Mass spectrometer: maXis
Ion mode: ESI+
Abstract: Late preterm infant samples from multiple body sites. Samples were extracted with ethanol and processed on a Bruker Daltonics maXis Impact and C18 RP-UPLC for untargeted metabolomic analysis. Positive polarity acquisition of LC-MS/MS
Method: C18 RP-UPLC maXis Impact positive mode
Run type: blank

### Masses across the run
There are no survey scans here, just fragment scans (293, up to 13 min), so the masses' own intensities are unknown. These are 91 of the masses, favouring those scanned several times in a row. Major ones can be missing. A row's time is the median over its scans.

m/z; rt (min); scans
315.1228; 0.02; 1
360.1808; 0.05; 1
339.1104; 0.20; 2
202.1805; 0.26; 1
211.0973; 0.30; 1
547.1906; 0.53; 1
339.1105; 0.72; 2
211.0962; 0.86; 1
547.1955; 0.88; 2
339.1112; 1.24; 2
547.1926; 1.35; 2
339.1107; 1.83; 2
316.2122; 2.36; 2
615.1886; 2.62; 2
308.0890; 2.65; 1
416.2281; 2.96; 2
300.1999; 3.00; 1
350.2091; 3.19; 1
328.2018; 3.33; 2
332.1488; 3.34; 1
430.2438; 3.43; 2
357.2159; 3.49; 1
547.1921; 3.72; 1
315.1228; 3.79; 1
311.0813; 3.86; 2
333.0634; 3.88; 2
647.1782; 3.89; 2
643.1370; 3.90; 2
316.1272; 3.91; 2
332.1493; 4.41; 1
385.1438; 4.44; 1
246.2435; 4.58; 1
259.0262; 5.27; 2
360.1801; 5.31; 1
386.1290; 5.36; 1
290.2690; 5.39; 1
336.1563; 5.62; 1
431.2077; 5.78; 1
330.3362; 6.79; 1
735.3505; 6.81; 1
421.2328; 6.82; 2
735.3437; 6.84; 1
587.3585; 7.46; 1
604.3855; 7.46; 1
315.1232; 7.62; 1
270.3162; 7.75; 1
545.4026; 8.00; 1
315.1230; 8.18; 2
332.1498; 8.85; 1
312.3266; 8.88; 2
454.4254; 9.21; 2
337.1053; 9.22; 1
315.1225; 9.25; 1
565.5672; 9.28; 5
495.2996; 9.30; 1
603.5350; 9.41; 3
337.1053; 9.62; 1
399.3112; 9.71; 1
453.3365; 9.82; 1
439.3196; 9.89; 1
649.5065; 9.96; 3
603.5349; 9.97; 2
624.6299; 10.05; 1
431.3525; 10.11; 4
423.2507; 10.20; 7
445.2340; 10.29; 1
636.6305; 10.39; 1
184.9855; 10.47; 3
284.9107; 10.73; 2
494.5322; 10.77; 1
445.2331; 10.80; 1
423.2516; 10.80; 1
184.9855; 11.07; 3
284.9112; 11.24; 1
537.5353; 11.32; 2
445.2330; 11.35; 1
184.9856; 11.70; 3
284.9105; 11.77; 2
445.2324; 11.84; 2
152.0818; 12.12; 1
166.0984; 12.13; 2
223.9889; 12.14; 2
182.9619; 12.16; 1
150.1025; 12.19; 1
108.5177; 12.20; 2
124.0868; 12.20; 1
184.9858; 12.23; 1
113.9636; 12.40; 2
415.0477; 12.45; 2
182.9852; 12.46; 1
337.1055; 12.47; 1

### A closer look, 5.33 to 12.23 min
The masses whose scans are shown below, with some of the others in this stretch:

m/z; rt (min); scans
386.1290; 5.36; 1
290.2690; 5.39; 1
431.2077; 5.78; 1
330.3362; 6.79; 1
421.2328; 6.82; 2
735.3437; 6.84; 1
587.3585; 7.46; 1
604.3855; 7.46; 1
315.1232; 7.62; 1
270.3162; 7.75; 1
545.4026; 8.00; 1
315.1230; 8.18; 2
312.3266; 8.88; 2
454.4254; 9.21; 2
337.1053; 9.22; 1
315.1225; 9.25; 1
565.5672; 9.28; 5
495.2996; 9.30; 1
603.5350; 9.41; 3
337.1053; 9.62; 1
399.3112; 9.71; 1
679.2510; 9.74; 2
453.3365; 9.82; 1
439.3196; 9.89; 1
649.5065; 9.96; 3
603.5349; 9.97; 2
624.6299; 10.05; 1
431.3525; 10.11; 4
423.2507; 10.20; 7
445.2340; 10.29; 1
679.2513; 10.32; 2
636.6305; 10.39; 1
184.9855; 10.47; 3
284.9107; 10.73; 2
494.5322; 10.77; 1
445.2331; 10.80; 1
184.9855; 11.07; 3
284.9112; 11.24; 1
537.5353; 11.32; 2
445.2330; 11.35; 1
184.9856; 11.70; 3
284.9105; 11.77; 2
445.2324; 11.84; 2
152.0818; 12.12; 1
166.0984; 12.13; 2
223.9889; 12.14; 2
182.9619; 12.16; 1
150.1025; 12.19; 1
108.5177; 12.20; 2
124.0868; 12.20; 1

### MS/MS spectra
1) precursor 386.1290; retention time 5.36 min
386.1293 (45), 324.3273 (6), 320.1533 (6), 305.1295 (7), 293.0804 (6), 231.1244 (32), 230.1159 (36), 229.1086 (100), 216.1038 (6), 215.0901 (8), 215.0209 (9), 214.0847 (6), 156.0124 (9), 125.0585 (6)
Ion C18H20N5O3S+, likely [M+H]+ of C18H19N5O3S; structure open. Confidence 0.96. Likely class: Benzene and substituted derivatives.
Structure candidates for C18H19N5O3S [M+H]+, most likely first: Nc1ccc(S(=O)(=O)Nc2nc3ccccc3nc2N2CCOCC2)cc1 (0.11) | not listed (0.89)

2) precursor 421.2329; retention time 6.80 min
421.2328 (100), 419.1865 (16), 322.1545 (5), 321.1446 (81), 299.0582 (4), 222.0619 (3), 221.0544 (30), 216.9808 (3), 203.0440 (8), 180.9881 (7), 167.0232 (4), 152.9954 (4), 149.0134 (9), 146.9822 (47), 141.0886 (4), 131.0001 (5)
The ion is C18H39NaO7P+. Confidence 1.00. Likely class: Organic phosphoric acids and derivatives.

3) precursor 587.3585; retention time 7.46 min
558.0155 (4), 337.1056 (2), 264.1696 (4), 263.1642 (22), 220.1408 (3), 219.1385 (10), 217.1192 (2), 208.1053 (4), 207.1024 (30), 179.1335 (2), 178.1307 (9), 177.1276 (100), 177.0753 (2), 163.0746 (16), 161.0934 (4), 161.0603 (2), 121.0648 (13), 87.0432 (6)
Level 3: C34H50O8 | [M+H]+ | Cc1cc(CCC(=O)OCCOCCOCCOC(=O)CCc2cc(C)c(O)c(C(C)(C)C)c2)cc(C(C)(C)C)c1O or isomer

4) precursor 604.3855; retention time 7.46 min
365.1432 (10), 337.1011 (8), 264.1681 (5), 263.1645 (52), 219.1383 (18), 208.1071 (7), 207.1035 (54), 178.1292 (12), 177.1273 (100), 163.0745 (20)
Comes out with scan 3, and together they fit one molecule, C34H50O8, as [M+H]+ there and [M+NH4]+ here. Likely Cc1cc(CCC(=O)OCCOCCOCCOC(=O)CCc2cc(C)c(O)c(C(C)(C)C)c2)cc(C(C)(C)C)c1O (C34H50O8, [M+NH4]+). Confidence 0.83. Likely class: Benzene and substituted derivatives.
Structure candidates for C34H50O8 [M+NH4]+, most likely first: Cc1cc(CCC(=O)OCCOCCOCCOC(=O)CCc2cc(C)c(O)c(C(C)(C)C)c2)cc(C(C)(C)C)c1O (0.83) | not listed (0.17)

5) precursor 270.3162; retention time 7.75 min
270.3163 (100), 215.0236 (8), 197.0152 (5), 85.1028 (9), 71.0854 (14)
The ion is C18H40N+. Confidence 1.00. Likely class: Organonitrogen compounds.

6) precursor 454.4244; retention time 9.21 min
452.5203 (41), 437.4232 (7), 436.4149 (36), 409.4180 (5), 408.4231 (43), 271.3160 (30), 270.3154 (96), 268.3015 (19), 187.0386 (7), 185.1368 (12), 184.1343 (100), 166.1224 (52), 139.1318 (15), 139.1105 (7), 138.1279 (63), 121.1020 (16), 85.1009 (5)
[M+H]+ of C28H55NO3; a weak lead is 10-(octadecylamino)-10-oxodecanoic acid, CCCCCCCCCCCCCCCCCCNC(=O)CCCCCCCCC(=O)O or something close to it. Confidence 0.68. Likely class: Fatty Acyls.

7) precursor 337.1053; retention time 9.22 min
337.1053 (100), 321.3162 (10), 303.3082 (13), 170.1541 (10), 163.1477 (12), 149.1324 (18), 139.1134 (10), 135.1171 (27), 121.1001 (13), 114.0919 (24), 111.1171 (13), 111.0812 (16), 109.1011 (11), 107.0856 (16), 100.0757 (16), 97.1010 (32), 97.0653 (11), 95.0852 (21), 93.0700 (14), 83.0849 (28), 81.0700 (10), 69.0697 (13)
Tentative composition C18H18NaO5+. A better scan would help confirm this.

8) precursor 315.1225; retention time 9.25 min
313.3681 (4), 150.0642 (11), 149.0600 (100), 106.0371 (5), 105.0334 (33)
Likely Diethylene glycol dibenzoate, O=C(OCCOCCOC(=O)c1ccccc1)c1ccccc1 or a close isomer (C18H18O5, [M+H]+). Confidence 0.89.
Structure candidates for C18H18O5 [M+H]+, most likely first: Diethylene glycol dibenzoate, O=C(OCCOCCOC(=O)c1ccccc1)c1ccccc1 (0.42) | not listed (0.58)

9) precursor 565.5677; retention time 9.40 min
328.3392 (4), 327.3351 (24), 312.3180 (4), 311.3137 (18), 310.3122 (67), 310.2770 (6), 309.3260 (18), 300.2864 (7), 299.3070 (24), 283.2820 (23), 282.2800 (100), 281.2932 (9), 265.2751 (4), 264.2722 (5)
Likely N-[2-(hexadecanoylamino)ethyl]octadecanamide, CCCCCCCCCCCCCCCCCC(=O)NCCNC(=O)CCCCCCCCCCCCCCC or a close isomer (C36H72N2O2, [M+H]+). Confidence 0.73. Likely class: Fatty Acyls.

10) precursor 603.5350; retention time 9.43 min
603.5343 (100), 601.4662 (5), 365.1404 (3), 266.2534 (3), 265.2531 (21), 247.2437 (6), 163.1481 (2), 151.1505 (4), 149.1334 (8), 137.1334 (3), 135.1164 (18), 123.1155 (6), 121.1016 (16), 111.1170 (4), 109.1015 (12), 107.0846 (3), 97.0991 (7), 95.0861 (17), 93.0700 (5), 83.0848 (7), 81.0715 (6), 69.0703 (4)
Ion C39H71O4+, likely [M+H-H2O]+ of C39H72O5; structure open. Confidence 0.93. Likely class: Glycerolipids.

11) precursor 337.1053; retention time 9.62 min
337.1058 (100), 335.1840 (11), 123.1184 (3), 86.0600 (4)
Tentative composition C18H18NaO5+. A better scan would help confirm this.

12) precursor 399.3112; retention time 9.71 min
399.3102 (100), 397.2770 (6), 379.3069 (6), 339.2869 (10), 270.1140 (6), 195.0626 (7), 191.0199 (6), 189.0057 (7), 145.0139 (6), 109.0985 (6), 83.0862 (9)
Tentative composition C23H43O5+.

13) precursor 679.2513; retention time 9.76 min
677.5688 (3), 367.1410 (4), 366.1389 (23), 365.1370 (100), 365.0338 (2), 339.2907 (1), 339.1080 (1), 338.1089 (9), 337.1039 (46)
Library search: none. Tentative formulas, best first: C40H39O10+ 0.13.

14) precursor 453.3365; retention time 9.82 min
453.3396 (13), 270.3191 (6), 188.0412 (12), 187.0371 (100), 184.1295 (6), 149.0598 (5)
Tentative composition C30H45O3+. Another ion of the same compound would help confirm this. Confidence 0.54.

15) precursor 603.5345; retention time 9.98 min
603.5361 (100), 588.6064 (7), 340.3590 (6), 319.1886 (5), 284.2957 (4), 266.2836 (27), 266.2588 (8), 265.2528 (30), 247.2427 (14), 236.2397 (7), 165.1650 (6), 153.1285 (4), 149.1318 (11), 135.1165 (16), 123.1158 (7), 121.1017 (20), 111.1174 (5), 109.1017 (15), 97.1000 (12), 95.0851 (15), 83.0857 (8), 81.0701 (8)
Ion C39H71O4+, likely [M+H-H2O]+ of C39H72O5; structure open. Confidence 0.88. Likely class: Glycerolipids. A better scan would help confirm this.

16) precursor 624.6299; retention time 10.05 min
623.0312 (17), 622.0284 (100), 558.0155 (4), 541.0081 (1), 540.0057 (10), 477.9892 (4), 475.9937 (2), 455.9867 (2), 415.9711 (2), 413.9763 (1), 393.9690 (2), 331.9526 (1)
Tentative composition C40H82NO3+. Some main peaks are unassigned, so the spectrum may be mixed.

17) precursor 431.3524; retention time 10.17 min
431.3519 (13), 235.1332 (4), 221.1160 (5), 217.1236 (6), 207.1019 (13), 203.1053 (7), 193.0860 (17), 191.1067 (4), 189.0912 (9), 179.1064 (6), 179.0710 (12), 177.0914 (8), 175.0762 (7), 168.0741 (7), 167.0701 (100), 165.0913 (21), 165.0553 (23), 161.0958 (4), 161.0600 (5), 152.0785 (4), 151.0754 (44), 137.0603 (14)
Ion C28H47O3+, likely [M+H]+ of C28H46O3; structure open. Confidence 0.72.
Structure candidates for C28H46O3 [M+H]+, most likely first: CC1=C(C)C2=C(CCC(C)(CCCC(C)CCCC(C)CCCC(C)C)O2)C(=O)C1=O (0.11) | CC(=CCC1=C(O)C(C)=C(C)C(=O)C1=O)CCCC(C)CCCC(C)CCCC(C)C (0.06) | Cc1c(O)cc2c(c1C)OC(C)(CCCC(C)CCCC(C)CCCC(C)C)CC2=O (0.05) | Cc1c(O)cc2c(c1C=O)OC(C)(CCCC(C)CCCC(C)CCCC(C)C)CC2 (0.03) | not listed (0.75)

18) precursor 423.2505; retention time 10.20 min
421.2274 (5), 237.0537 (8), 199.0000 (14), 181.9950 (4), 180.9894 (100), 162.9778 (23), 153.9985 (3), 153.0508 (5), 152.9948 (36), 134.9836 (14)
Ion C20H40O7P+, likely [M+H]+ of C20H39O7P; structure open. A better scan would help confirm this. Confidence 0.86.
Structure candidates for C20H39O7P [M+H]+, most likely first: dibutyl 2-dibutoxyphosphorylbutanedioate, CCCCOC(=O)CC(C(=O)OCCCC)P(=O)(OCCCC)OCCCC (0.30) | (1,4-dioctoxy-1,4-dioxobutan-2-yl)phosphonic acid, CCCCCCCCOC(=O)CC(C(=O)OCCCCCCCC)P(=O)(O)O (0.11) | not listed (0.59)

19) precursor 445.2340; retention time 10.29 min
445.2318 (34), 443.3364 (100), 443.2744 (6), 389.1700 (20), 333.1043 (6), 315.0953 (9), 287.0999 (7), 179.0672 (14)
Tentative composition C20H39NaO7P+. Some main peaks are unassigned, so the spectrum may be mixed.

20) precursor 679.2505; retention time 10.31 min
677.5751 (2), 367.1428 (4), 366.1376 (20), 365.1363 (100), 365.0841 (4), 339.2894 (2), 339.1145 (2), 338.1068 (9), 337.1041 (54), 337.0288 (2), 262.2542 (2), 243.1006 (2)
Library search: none. Tentative formulas, best first: C29H43O18+ 0.09.

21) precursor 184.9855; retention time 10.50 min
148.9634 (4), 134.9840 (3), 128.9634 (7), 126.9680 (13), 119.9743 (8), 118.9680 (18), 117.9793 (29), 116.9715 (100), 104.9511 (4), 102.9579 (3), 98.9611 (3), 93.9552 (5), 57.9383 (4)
Likely inorganic or metal-containing ion. Confidence 0.80.

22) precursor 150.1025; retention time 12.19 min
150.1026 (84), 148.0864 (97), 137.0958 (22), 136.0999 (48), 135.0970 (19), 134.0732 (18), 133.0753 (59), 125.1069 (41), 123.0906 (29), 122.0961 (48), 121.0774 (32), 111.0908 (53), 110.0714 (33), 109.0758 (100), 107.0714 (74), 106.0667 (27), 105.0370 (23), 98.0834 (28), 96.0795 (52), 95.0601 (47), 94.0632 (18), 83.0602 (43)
The ion is C8H12N3+. Confidence 0.91.

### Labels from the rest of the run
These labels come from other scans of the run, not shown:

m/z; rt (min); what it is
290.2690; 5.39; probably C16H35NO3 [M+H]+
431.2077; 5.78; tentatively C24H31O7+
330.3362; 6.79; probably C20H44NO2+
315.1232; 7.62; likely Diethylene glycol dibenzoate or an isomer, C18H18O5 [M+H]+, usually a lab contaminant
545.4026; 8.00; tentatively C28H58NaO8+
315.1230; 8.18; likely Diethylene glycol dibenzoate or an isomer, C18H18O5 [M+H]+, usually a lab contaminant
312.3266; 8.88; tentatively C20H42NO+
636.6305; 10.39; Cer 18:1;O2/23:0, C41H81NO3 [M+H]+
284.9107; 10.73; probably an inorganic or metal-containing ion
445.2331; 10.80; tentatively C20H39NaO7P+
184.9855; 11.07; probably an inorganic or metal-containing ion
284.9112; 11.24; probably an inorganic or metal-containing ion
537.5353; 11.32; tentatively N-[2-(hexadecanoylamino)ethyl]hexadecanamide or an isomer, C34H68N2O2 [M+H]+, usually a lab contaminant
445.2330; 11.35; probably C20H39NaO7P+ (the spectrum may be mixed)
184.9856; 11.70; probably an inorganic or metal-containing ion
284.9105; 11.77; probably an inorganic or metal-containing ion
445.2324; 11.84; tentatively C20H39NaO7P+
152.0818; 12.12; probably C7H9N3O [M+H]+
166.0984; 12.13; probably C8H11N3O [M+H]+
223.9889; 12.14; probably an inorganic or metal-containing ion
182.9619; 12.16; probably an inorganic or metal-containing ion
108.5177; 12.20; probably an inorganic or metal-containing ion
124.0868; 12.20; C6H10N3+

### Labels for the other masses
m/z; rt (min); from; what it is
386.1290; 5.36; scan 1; probably C18H19N5O3S [M+H]+
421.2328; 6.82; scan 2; C18H39NaO7P+
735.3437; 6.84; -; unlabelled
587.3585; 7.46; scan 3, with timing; probably [M+H]+ of the molecule that gives 604.3855 (C34H50O8), usually a lab contaminant
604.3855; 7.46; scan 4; likely Cc1cc(CCC(=O)OCCOCCOCCOC(=O)CCc2cc(C)c(O)c(C(C)(C)C)c2)cc(C(C)(C)C)c1O, C34H50O8 [M+NH4]+, usually a lab contaminant
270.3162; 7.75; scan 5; C18H40N+
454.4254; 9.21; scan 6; tentatively 10-(octadecylamino)-10-oxodecanoic acid or an isomer, C28H55NO3 [M+H]+, usually a lab contaminant
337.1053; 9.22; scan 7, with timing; probably [M+Na]+ of the molecule that gives 315.1225 (likely Diethylene glycol dibenzoate or an isomer), usually a lab contaminant
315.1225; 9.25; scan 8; likely Diethylene glycol dibenzoate or an isomer, C18H18O5 [M+H]+, usually a lab contaminant
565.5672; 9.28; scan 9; likely N-[2-(hexadecanoylamino)ethyl]octadecanamide or an isomer, C36H72N2O2 [M+H]+, usually a lab contaminant
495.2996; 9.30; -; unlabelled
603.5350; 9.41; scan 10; probably C39H72O5 [M+H-H2O]+
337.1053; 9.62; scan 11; tentatively C18H18NaO5+
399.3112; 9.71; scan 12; tentatively C23H43O5+
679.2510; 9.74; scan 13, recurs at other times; unlabelled (perhaps background, or a peak's tail)
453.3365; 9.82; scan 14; tentatively C30H45O3+
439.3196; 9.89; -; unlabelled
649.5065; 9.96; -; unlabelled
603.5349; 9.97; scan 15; probably C39H72O5 [M+H-H2O]+
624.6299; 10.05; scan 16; tentatively C40H82NO3+ (the spectrum may be mixed)
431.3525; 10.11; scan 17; probably C28H46O3 [M+H]+
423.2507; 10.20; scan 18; probably C20H39O7P [M+H]+
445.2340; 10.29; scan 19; tentatively C20H39NaO7P+ (the spectrum may be mixed)
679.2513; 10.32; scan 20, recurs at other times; unlabelled (perhaps background, or a peak's tail)
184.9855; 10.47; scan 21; probably an inorganic or metal-containing ion
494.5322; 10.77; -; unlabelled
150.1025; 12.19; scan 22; C8H12N3+

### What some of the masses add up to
- At 7.46 min, 2 masses probably come from one molecule, likely Cc1cc(CCC(=O)OCCOCCOCCOC(=O)CCc2cc(C)c(O)c(C(C)(C)C)c2)cc(C(C)(C)C)c1O (C34H50O8), usually a lab contaminant: 604.3855 [M+NH4]+ and 587.3585 [M+H]+.
- At 9.25 min, 2 masses probably come from one molecule, likely Diethylene glycol dibenzoate or an isomer (C18H18O5), usually a lab contaminant: 315.1225 [M+H]+ and 337.1053 [M+Na]+.